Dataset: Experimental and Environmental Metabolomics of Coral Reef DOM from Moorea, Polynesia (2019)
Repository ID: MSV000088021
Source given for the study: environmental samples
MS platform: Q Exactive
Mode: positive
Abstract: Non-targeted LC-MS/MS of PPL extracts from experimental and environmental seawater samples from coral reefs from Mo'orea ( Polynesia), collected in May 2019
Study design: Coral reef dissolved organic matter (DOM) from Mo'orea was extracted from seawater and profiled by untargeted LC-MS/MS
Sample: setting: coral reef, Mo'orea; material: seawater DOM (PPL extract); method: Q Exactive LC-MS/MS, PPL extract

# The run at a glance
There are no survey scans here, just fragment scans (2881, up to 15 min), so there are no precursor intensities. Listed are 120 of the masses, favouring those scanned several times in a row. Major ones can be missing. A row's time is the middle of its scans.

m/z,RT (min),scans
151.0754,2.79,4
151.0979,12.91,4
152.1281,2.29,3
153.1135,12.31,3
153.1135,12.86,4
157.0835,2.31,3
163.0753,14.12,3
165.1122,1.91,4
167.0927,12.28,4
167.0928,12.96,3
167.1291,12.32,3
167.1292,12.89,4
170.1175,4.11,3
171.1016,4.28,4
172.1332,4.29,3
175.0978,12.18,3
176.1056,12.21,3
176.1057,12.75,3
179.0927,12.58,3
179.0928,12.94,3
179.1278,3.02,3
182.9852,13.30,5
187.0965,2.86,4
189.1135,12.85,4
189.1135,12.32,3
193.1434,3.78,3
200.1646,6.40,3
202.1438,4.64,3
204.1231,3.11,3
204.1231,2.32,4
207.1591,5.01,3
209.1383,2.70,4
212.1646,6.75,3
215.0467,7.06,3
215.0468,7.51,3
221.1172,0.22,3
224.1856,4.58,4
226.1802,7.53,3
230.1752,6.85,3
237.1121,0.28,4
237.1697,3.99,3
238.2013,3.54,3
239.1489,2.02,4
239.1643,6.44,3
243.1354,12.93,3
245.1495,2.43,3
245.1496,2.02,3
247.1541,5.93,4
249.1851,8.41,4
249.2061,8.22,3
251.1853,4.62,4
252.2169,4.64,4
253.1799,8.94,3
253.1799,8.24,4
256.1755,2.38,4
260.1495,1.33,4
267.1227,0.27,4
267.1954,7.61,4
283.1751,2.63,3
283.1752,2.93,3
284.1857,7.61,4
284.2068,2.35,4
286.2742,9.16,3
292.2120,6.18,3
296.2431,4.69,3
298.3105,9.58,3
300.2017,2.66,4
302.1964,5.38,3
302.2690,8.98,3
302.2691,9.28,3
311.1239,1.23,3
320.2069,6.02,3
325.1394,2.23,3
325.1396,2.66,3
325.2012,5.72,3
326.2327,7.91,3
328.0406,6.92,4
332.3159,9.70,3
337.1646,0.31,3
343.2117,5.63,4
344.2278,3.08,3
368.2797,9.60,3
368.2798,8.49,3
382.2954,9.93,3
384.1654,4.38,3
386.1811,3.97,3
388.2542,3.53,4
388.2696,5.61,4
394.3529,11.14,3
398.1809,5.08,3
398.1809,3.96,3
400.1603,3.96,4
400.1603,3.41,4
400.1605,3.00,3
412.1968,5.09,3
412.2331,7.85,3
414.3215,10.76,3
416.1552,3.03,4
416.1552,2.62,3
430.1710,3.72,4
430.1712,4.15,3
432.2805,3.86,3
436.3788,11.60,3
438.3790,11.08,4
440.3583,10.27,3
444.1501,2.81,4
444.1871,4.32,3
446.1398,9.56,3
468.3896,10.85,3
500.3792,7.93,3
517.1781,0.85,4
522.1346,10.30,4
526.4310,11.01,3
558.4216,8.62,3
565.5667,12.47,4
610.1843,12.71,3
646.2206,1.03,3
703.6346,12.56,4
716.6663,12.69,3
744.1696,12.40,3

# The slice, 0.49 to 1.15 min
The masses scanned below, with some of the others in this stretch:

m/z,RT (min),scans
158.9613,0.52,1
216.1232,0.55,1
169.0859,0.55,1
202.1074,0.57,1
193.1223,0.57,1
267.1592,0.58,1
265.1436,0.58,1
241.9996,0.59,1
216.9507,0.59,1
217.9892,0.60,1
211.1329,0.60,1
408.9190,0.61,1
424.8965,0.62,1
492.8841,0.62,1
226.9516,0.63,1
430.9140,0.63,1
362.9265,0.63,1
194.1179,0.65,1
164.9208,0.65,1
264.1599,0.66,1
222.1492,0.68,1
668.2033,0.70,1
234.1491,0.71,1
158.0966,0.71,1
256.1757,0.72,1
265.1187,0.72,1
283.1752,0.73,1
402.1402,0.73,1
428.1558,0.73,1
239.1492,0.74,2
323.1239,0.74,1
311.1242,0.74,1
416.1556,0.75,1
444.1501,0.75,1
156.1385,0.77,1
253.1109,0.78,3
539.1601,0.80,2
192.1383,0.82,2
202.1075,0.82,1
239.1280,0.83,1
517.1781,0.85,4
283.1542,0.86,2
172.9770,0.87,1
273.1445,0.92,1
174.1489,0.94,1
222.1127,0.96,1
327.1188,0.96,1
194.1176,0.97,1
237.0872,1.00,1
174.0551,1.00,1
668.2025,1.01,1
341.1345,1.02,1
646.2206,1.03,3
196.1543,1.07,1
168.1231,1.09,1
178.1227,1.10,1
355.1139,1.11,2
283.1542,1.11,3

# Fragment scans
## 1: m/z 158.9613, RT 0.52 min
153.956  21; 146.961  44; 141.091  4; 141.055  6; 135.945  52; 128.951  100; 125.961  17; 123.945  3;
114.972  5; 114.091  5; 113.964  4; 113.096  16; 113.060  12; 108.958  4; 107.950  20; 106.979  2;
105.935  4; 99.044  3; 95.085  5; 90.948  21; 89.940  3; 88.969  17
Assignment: Reads as salt cluster ion. (p = 0.80)

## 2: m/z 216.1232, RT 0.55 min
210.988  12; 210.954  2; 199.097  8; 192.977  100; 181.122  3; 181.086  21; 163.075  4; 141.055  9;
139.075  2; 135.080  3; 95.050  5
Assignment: Ion C10H18NO4+, likely [M+NH4]+ of C10H14O4; structure open. Some main peaks are unassigned, so the spectrum may be mixed.

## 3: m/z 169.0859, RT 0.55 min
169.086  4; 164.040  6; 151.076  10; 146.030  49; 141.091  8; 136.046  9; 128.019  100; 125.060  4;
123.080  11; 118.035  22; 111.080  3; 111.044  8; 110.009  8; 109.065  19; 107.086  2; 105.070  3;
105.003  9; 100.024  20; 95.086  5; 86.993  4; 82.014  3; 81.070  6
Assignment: Tentative composition C9H13O3+. Possibly formed in the source. Some main peaks are unassigned, so the spectrum may be mixed.

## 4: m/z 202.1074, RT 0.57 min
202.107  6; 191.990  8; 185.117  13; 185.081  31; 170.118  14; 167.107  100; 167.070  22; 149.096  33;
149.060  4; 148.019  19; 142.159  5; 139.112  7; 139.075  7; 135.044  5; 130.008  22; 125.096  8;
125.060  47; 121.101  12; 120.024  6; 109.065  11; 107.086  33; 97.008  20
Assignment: Fragment formulas: 185.081 C9H13O4+, 167.070 C9H11O3+, 125.096 C8H13O+, 125.060 C7H9O2+, 109.065 C7H9O+, 107.086 C8H11+. Tentative composition C9H16NO4+. Some main peaks are unassigned, so the spectrum may be mixed.

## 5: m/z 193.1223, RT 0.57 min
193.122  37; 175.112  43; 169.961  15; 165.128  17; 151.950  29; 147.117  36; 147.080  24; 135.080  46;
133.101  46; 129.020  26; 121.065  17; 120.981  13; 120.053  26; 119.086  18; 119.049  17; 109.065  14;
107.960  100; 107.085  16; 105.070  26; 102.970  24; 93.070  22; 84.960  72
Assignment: Fragments: 175.112 C12H15O+, 135.080 C9H11O+, 133.101 C10H13+. Composition C12H17O2+; not identified further. (p = 1.00)

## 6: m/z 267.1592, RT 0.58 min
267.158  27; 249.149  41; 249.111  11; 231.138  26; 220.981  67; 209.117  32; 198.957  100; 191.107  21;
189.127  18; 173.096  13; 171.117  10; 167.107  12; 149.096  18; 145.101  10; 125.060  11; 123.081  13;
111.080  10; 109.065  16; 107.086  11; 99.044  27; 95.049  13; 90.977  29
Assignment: Fragments: 249.149 C15H21O3+, 231.138 C15H19O2+, 209.117 C12H17O3+, 191.107 C12H15O2+, 149.096 C10H13O+, 99.044 C5H7O2+. Composition C15H23O4+; not identified further. (p = 1.00)

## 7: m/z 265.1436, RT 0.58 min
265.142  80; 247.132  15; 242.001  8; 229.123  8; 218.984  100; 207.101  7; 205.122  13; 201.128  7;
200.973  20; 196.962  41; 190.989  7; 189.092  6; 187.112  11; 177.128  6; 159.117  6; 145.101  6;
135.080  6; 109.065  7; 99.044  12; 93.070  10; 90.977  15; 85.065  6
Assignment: Mass differences fit H2O to 247.132, C2H4O2 to 205.122. Small ions: 159.117 C12H15+, 145.101 C11H13+, 109.065 C7H9O+, 99.044 C5H7O2+, 93.070 C7H9+.

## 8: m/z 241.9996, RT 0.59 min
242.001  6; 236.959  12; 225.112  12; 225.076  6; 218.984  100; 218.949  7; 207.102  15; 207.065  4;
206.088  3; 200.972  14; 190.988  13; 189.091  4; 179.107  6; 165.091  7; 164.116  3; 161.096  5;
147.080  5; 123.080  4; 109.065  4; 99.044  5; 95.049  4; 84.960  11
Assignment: Reads as inorganic or metal-containing ion. A better scan would help confirm this. (p = 0.78)

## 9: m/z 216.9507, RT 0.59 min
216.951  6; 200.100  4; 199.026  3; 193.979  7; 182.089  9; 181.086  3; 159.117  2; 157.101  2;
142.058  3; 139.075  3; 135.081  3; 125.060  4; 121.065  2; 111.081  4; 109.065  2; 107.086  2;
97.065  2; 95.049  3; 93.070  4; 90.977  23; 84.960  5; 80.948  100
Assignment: Reads as inorganic or metal-containing ion. A better scan would help confirm this. (p = 0.78)

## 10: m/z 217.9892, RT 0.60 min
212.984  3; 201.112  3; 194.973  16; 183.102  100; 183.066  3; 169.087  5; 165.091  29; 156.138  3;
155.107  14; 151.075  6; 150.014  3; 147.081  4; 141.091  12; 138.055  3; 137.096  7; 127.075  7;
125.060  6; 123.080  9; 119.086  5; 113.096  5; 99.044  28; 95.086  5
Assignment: Reads as inorganic or metal-containing ion. A better scan would help confirm this. (p = 0.72)

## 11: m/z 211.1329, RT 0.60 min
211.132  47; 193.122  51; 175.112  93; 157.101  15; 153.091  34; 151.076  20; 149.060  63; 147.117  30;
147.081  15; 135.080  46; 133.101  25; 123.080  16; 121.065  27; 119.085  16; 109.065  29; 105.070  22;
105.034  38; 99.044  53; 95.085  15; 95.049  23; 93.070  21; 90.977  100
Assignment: Fragments: 193.122 C12H17O2+, 175.112 C12H15O+, 149.060 C9H9O2+, 135.080 C9H11O+, 105.034 C7H5O+, 99.044 C5H7O2+. Ion C12H19O3+, likely [M+H]+ of C12H18O3; structure open. (p = 0.96)

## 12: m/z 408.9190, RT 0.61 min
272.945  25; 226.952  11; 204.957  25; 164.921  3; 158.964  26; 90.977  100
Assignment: Reads as inorganic or metal-containing ion. (p = 0.80)

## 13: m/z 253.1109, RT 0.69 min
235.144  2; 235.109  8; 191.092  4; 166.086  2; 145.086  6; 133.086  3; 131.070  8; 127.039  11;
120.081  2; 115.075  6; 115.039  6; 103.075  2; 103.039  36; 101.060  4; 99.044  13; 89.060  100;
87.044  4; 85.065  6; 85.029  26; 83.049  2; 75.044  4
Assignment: Small ions: 131.070 C6H11O3+, 115.075 C6H11O2+, 103.039 C4H7O3+, 89.060 C4H9O2+, 85.065 C5H9O+. Possible markers: 89.060 (polyethylene glycol unit).

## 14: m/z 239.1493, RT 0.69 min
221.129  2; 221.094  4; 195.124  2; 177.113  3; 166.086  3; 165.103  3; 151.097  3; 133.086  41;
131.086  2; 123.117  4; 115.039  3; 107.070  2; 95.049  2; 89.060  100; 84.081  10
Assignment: Fragments: 133.086 C6H13O3+, 89.060 C4H9O2+. Likely pentaethylene glycol, OCCOCCOCCOCCOCCO (C10H22O6, [M+H]+). (p = 0.83). Likely class: Organooxygen compounds.
Possible structures for C10H22O6 [M+H]+ (probability): 0.83 pentaethylene glycol, OCCOCCOCCOCCOCCO | 0.17 something else

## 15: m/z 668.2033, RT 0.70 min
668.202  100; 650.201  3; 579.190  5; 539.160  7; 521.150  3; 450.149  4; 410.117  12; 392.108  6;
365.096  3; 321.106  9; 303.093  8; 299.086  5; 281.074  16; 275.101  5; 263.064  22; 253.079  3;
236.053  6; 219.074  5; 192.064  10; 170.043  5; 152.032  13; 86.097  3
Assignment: Ion C25H35N5NaO15+, likely [M+Na]+ of C25H35N5O15; structure open. This ion alone may not settle the call. (p = 0.75)

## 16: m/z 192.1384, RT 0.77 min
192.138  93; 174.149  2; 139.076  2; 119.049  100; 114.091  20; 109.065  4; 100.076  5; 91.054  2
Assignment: Assigned ions: 119.049 C8H7O+, 114.091 C6H12NO+, 100.076 C5H10NO+. Tentatively DEET, CCN(CC)C(=O)c1cccc(C)c1 or a related isomer (C12H17NO, [M+H]+). (p = 0.60). Likely class: Benzene and substituted derivatives.
Possible structures for C12H17NO [M+H]+ (probability): 0.35 DEET, CCN(CC)C(=O)c1cccc(C)c1 | 0.04 N,N-diethyl-4-methylbenzamide, CCN(CC)C(=O)c1ccc(C)cc1 | 0.61 something else

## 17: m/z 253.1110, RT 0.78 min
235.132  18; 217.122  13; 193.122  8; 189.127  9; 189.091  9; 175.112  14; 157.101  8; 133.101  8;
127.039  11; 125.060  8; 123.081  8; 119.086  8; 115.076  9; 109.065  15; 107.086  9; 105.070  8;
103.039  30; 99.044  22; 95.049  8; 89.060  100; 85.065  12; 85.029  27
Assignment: Small ions: 109.065 C7H9O+, 107.086 C8H11+, 103.039 C4H7O3+, 89.060 C4H9O2+, 85.065 C5H9O+. Possible markers: 89.060 (polyethylene glycol unit).

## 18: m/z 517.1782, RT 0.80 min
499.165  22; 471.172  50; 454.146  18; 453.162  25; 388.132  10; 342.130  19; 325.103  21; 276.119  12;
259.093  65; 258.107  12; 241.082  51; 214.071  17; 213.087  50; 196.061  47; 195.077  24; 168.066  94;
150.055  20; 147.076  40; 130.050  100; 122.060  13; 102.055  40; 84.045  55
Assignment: Assigned product ions: 471.172 C19H27N4O10+, 259.093 C10H15N2O6+, 241.082 C10H13N2O5+, 168.066 C8H10NO3+, 130.050 C5H8NO3+, 84.045 C4H6NO+. Tentative composition C20H29N4O12+. (p = 0.80) Likely class: Carboxylic acids and derivatives.

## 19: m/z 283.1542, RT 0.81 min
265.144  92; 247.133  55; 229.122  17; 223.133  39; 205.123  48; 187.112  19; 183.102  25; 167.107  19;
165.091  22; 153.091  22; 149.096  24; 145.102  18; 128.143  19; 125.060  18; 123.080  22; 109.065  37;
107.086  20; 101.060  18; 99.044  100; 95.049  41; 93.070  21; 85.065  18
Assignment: Peaks explained: 265.144 C15H21O4+, 99.044 C5H7O2+. Ion C15H23O5+, likely [M+H]+ of C15H22O5; structure open. (p = 0.80).
Possible structures for C15H22O5 [M+H]+ (probability): 0.13 artemisinin, CC1CCC2C(C)C(=O)OC3OC4(C)CCC1C32OO4 | 0.07 CC1COC2OC3(C)CCC4C(C)C(=O)CC1C24OO3 | 0.05 CCC1C(=O)OC2OC3(C)CCC4CCCC1C42OO3 | 0.04 CC1CCC2CC(=O)OC3(C)OC4(C)CCC1C23OO4 | 0.04 CC12CC3OC4CCC(=O)OC4CC3OC1CCCO2 | 0.67 something else

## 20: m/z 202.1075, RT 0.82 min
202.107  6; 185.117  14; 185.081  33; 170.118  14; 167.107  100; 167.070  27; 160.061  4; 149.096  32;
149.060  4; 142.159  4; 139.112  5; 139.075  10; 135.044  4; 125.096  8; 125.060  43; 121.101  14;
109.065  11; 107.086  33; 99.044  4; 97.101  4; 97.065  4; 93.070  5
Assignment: Fragment formulas: 185.081 C9H13O4+, 167.070 C9H11O3+, 125.060 C7H9O2+, 107.086 C8H11+. Ion C9H16NO4+, likely [M+NH4]+ of C9H12O4; structure open.

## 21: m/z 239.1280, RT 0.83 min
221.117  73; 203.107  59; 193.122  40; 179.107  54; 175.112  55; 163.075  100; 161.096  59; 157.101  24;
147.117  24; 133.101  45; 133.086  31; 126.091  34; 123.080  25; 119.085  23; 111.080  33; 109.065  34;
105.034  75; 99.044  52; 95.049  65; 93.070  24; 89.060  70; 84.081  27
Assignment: Mass differences fit H2O to 221.117, 2 H2O to 203.107, C2H4O2 to 179.107, CH2O2 + H2O to 175.112. Small ions: 133.101 C10H13+, 109.065 C7H9O+, 99.044 C5H7O2+, 95.049 C6H7O+, 89.060 C4H9O2+. Possible markers: 89.060 (polyethylene glycol unit).

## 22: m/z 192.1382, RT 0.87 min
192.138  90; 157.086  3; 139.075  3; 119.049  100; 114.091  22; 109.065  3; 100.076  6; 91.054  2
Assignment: Assigned product ions: 119.049 C8H7O+, 114.091 C6H12NO+, 100.076 C5H10NO+. Tentatively DEET, CCN(CC)C(=O)c1cccc(C)c1 or a related isomer (C12H17NO, [M+H]+). (p = 0.60). Likely class: Benzene and substituted derivatives.
Possible structures for C12H17NO [M+H]+ (probability): 0.35 DEET, CCN(CC)C(=O)c1cccc(C)c1 | 0.04 N,N-diethyl-4-methylbenzamide, CCN(CC)C(=O)c1ccc(C)cc1 | 0.61 something else

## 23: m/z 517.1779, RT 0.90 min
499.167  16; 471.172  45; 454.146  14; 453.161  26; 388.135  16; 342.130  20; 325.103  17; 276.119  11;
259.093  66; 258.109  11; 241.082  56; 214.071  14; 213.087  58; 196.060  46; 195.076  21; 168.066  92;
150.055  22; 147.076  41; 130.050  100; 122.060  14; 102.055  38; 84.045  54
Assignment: Peaks explained: 259.093 C10H15N2O6+, 168.066 C8H10NO3+, 130.050 C5H8NO3+. Tentative composition C20H29N4O12+. (p = 0.80) Likely class: Carboxylic acids and derivatives.

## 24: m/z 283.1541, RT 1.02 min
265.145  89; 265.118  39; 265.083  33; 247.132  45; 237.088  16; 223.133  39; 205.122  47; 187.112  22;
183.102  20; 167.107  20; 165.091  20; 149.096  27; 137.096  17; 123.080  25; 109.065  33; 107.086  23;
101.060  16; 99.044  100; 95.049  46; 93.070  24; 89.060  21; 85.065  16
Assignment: Ion C15H23O5+, likely [M+H]+ of C15H22O5; structure open. (p = 0.76).
Possible structures for C15H22O5 [M+H]+ (probability): 0.14 artemisinin, CC1CCC2C(C)C(=O)OC3OC4(C)CCC1C32OO4 | 0.07 CCC1C(=O)OC2OC3(C)CCC4CCCC1C42OO3 | 0.06 CC1COC2OC3(C)CCC4C(C)C(=O)CC1C24OO3 | 0.06 CC1CCC2CC(=O)OC3(C)OC4(C)CCC1C23OO4 | 0.05 CC12CC3OC4CCC(=O)OC4CC3OC1CCCO2 | 0.62 something else

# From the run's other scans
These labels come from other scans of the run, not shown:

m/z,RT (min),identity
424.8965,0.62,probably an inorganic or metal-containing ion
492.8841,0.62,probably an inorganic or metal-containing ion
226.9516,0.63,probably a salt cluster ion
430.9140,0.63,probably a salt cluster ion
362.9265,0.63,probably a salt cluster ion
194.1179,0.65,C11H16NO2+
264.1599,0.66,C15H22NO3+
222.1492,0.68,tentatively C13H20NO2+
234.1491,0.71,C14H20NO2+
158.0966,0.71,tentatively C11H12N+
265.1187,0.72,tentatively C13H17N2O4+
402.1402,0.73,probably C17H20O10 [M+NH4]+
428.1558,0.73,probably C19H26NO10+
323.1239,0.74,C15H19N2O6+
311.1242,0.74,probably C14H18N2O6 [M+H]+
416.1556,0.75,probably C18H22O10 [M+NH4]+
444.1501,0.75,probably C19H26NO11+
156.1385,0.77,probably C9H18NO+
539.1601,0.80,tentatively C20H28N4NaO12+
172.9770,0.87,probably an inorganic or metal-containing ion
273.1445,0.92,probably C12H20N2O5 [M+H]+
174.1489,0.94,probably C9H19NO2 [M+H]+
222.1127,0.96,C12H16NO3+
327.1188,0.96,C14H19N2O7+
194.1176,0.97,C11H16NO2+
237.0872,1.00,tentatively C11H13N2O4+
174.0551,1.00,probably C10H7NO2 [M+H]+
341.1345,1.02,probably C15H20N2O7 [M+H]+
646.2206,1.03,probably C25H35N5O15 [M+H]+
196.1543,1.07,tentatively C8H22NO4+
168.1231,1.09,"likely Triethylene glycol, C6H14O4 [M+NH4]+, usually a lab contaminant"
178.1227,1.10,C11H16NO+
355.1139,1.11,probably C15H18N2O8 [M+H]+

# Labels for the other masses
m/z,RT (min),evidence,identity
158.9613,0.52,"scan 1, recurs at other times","probably a salt cluster ion (perhaps background, or a peak's tail)"
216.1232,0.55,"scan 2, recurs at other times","probably C10H14O4 [M+NH4]+ (the spectrum may be mixed) (perhaps background, or a peak's tail)"
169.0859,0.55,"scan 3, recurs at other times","tentatively C9H13O3+ (the spectrum may be mixed) (perhaps background, or a peak's tail)"
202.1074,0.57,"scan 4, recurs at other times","tentatively C9H16NO4+ (the spectrum may be mixed) (perhaps background, or a peak's tail)"
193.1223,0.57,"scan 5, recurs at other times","C12H17O2+ (perhaps background, or a peak's tail)"
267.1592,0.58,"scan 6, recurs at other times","C15H23O4+ (perhaps background, or a peak's tail)"
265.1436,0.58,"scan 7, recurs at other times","not assigned (perhaps background, or a peak's tail)"
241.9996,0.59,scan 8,probably an inorganic or metal-containing ion
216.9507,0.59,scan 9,probably an inorganic or metal-containing ion
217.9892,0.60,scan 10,probably an inorganic or metal-containing ion
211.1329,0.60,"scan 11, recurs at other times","probably C12H18O3 [M+H]+ (perhaps background, or a peak's tail)"
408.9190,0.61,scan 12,probably an inorganic or metal-containing ion
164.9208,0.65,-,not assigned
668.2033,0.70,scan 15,probably C25H35N5O15 [M+Na]+
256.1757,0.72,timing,"probably [M+NH4]+ of the molecule that gives 239.1492 (likely pentaethylene glycol), usually a lab contaminant"
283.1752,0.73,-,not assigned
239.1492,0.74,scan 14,"likely pentaethylene glycol, C10H22O6 [M+H]+, usually a lab contaminant"
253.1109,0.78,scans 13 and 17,not assigned
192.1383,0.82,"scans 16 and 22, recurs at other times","tentatively DEET or an isomer, C12H17NO [M+H]+ (perhaps background, or a peak's tail)"
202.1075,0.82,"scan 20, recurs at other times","probably C9H12O4 [M+NH4]+ (perhaps background, or a peak's tail)"
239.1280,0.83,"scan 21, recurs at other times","not assigned (perhaps background, or a peak's tail)"
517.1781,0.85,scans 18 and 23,tentatively C20H29N4O12+
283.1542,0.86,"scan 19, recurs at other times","probably C15H22O5 [M+H]+ (perhaps background, or a peak's tail)"
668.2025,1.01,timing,probably [M+Na]+ of the molecule that gives 646.2206 (C25H35N5O15)
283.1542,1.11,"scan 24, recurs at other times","probably C15H22O5 [M+H]+ (perhaps background, or a peak's tail)"

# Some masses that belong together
- At 0.74 min, 2 masses probably come from one molecule, likely pentaethylene glycol (C10H22O6), usually a lab contaminant: 239.1492 [M+H]+ and 256.1757 [M+NH4]+.
- At 1.03 min, 2 masses probably come from one molecule, C25H35N5O15: 646.2206 [M+H]+ and 668.2025 [M+Na]+.